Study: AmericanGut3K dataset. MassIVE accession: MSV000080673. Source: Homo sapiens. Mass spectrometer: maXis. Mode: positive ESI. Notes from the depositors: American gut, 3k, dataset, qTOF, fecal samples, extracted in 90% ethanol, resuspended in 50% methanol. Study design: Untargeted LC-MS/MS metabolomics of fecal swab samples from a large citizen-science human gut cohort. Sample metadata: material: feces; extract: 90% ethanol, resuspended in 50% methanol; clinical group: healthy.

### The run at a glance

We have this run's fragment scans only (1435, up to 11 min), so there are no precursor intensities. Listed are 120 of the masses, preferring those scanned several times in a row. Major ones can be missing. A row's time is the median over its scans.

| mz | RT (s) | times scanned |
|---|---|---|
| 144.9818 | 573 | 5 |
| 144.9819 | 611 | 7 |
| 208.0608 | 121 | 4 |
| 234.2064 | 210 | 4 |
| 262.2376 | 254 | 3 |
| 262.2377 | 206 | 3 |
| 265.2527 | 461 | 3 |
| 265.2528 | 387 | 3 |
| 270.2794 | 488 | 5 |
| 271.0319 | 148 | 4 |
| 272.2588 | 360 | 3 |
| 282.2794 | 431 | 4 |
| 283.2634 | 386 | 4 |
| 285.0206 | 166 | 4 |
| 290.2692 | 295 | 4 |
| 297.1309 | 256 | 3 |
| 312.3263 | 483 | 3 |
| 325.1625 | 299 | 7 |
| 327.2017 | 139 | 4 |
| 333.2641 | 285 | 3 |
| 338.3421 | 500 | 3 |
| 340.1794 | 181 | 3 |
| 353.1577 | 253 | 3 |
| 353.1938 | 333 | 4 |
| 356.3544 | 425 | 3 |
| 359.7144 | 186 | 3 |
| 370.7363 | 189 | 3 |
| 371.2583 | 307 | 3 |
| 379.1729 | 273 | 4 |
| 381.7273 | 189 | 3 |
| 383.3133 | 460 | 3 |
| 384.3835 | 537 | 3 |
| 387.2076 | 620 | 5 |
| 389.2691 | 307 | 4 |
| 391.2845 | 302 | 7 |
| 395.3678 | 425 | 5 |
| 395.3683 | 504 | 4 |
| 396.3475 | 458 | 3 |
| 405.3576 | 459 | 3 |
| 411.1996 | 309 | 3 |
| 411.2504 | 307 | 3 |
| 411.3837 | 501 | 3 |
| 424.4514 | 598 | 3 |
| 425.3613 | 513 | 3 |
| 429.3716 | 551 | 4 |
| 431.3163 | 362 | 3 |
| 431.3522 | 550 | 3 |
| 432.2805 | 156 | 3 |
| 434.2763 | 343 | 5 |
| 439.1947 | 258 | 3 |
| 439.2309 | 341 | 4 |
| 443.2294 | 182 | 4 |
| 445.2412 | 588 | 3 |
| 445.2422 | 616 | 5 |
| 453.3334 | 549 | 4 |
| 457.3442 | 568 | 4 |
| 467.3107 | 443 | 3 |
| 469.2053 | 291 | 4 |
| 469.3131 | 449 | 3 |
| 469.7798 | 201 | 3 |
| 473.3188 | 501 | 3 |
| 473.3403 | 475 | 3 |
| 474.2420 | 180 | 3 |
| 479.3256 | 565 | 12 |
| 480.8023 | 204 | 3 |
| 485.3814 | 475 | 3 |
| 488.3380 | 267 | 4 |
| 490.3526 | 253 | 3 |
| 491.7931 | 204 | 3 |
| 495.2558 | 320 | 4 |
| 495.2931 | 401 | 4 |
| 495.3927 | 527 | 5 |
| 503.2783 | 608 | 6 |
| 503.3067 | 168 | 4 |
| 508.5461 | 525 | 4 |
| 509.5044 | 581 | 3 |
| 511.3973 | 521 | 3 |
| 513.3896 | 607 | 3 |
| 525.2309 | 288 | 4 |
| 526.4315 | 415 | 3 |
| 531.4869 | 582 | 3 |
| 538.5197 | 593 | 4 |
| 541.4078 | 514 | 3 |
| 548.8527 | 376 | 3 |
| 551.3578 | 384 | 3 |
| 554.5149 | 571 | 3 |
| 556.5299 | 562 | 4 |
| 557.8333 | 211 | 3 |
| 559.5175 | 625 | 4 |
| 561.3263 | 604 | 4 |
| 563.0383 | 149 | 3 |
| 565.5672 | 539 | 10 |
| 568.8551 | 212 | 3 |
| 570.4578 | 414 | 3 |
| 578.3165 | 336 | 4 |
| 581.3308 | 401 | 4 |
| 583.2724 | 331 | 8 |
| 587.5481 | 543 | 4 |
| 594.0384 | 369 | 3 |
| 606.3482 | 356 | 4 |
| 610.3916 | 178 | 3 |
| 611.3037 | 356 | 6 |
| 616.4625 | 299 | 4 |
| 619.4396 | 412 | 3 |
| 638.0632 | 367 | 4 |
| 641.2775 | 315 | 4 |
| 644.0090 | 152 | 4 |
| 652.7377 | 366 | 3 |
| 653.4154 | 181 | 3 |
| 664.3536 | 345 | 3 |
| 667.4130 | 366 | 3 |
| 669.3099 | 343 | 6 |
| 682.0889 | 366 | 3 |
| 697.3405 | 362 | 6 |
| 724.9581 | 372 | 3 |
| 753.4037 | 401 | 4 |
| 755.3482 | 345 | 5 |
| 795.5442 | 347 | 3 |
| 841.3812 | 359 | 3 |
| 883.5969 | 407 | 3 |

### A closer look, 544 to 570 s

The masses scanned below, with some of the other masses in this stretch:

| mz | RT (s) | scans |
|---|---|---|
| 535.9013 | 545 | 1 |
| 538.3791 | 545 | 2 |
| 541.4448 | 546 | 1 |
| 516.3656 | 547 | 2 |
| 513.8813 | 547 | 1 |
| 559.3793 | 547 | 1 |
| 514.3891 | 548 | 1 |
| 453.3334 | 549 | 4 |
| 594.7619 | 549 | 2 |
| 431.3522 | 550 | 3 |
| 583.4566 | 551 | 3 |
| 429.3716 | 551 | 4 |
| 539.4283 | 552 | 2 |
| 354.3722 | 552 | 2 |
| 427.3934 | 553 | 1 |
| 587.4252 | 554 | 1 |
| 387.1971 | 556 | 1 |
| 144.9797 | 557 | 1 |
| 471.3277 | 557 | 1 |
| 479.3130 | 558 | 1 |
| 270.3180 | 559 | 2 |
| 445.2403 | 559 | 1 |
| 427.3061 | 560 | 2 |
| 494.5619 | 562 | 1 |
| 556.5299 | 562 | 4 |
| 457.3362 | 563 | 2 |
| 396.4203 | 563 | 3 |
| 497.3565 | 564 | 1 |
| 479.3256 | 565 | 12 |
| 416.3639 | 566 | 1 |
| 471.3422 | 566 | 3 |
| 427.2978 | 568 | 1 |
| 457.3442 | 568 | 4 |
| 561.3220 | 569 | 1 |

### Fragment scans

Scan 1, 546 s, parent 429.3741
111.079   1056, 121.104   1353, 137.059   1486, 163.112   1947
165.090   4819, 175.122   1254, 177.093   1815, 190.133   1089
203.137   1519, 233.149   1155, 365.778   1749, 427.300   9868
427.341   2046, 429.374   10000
Composition C29H49O2+; not identified further. A better scan would help confirm this.

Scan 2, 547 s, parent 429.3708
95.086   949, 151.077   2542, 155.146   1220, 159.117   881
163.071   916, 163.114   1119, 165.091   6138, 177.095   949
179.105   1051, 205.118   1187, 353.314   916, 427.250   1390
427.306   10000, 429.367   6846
By mass alone: 159.117 C12H15+, 95.086 C7H11+.

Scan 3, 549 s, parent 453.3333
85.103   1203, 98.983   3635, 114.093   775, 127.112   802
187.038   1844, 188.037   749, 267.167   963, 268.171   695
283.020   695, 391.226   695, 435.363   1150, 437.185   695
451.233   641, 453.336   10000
Fragments: 127.112 C8H15O+, 98.983 H4O4P+. Ion formula probably C23H50O6P+.

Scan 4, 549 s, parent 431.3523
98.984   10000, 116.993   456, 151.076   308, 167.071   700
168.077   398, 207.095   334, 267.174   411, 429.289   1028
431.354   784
Ion formula probably C28H47O3+. A better scan would help confirm this. Some main peaks are unassigned, so the spectrum may be mixed.

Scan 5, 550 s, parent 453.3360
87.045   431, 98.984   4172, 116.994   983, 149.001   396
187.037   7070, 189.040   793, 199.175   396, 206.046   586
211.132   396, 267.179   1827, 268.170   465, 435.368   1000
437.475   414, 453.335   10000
Peaks explained: 211.132 C12H19O3+, 87.045 C4H7O2+. Ion formula probably C30H45O3+.

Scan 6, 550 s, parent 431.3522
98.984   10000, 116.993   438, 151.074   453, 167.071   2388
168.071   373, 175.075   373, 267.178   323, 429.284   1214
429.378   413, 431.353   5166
Ion formula probably C28H47O3+. A better scan would help confirm this. Some main peaks are unassigned, so the spectrum may be mixed.

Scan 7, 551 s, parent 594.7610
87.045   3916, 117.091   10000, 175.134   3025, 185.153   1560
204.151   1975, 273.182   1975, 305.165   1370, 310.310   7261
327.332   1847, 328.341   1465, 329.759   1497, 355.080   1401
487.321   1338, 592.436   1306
By mass alone: 87.045 C4H7O2+.

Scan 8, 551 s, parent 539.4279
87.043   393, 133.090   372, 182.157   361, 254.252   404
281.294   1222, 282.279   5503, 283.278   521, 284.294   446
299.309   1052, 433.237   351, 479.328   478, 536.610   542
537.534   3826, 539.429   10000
Ion formula probably C30H60NaO6+. This ion alone may not settle the call. Some main peaks are unassigned, so the spectrum may be mixed.

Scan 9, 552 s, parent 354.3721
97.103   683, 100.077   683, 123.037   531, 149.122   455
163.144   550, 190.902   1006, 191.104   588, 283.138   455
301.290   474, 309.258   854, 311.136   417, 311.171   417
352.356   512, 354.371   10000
Ion formula probably C23H48NO+. A better scan would help confirm this.

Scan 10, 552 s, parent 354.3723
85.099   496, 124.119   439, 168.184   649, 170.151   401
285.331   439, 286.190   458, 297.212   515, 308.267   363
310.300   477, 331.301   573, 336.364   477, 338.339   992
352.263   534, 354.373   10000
Ion formula probably C23H48NO+.

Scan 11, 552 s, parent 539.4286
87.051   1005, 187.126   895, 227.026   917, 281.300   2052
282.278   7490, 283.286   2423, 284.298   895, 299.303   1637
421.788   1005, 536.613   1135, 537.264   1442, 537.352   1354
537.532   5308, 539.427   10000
Ion formula probably C30H60NaO6+. This ion alone may not settle the call. Some main peaks are unassigned, so the spectrum may be mixed.

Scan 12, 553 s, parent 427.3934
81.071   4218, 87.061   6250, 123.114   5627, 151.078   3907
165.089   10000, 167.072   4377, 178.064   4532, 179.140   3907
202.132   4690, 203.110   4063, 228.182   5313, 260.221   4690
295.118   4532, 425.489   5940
Ion formula probably C30H51O+.

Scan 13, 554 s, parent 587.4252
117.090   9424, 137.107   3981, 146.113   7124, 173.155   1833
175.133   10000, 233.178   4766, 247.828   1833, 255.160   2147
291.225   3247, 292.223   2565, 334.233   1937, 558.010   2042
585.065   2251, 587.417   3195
By mass alone: 173.155 C10H21O2+, 137.107 C8H13N2+.

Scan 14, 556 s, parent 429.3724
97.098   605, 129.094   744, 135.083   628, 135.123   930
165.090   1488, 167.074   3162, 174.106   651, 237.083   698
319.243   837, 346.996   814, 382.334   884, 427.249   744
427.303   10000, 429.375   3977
Composition C29H49O2+; not identified further. A better scan would help confirm this. Some main peaks are unassigned, so the spectrum may be mixed.

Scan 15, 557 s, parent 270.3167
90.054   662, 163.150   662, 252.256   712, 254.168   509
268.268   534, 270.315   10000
Ion formula probably C18H40N+.

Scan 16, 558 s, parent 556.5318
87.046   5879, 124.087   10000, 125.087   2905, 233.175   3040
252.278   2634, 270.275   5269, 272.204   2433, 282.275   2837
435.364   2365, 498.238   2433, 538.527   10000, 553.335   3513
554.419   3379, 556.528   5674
Composition C34H70NO4+; not identified further. A better scan would help confirm this. Some main peaks are unassigned, so the spectrum may be mixed.

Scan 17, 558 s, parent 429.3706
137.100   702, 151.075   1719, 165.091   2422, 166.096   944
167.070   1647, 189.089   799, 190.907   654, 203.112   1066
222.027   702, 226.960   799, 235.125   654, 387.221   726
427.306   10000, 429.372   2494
Composition C29H49O2+; not identified further. A better scan would help confirm this.

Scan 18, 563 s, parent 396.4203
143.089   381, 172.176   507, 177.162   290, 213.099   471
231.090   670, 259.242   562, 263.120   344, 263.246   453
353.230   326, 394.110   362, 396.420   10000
Ion formula probably C26H54NO+. A better scan would help confirm this.

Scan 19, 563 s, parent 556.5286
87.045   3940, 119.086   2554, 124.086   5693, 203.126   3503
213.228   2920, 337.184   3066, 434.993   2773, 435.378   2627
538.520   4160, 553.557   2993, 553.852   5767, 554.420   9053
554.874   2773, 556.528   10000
Losses from the precursor: H2O to 538.520. Peaks explained: 538.520 C34H68NO3+, 87.045 C4H7O2+. Ion formula probably C34H70NO4+. Some main peaks are unassigned, so the spectrum may be mixed.

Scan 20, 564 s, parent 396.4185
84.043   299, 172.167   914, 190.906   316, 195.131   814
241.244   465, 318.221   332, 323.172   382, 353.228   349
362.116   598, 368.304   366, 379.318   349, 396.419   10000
Ion formula probably C26H54NO+. A better scan would help confirm this.

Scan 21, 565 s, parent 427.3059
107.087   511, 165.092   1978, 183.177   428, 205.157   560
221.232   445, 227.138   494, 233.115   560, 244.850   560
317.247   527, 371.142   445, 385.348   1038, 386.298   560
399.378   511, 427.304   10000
By mass alone: 165.092 C10H13O2+.

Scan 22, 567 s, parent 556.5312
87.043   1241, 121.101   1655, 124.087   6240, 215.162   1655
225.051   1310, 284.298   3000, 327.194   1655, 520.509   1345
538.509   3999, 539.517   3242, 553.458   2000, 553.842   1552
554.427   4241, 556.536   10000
Losses from the precursor: 2 H2O to 520.509. By mass alone: 121.101 C9H13+.

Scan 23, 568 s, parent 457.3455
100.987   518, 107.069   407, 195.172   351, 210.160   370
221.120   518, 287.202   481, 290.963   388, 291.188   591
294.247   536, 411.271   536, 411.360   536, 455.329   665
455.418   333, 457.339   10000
Ion formula probably C28H45N2O3+. A better scan would help confirm this.

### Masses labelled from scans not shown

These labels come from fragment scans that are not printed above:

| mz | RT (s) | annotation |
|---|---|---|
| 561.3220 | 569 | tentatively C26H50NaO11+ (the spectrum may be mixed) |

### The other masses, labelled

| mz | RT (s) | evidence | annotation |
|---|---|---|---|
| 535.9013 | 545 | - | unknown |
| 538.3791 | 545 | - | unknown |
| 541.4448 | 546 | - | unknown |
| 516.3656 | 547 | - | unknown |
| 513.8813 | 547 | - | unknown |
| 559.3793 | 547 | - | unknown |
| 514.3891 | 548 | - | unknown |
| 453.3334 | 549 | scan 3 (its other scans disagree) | tentatively C23H50O6P+ |
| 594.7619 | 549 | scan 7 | unknown |
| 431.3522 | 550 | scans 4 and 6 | tentatively C28H47O3+ (the spectrum may be mixed) |
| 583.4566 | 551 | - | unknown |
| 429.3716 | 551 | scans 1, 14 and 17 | probably C29H49O2+ |
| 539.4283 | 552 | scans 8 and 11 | tentatively C30H60NaO6+ (the spectrum may be mixed) |
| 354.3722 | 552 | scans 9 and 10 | tentatively C23H48NO+ |
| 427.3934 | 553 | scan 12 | tentatively C30H51O+ |
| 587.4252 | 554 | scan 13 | unknown |
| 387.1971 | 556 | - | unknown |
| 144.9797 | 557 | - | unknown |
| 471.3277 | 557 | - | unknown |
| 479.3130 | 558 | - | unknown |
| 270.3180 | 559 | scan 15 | tentatively C18H40N+ |
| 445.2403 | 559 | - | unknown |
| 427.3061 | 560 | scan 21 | unknown |
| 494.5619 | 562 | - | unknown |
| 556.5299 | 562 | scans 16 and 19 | probably C34H70NO4+ (the spectrum may be mixed) |
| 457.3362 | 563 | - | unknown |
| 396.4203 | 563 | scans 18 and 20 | tentatively C26H54NO+ |
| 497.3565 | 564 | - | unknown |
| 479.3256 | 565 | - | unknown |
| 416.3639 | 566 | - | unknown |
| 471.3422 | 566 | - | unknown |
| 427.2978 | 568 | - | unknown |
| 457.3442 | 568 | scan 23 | tentatively C28H45N2O3+ |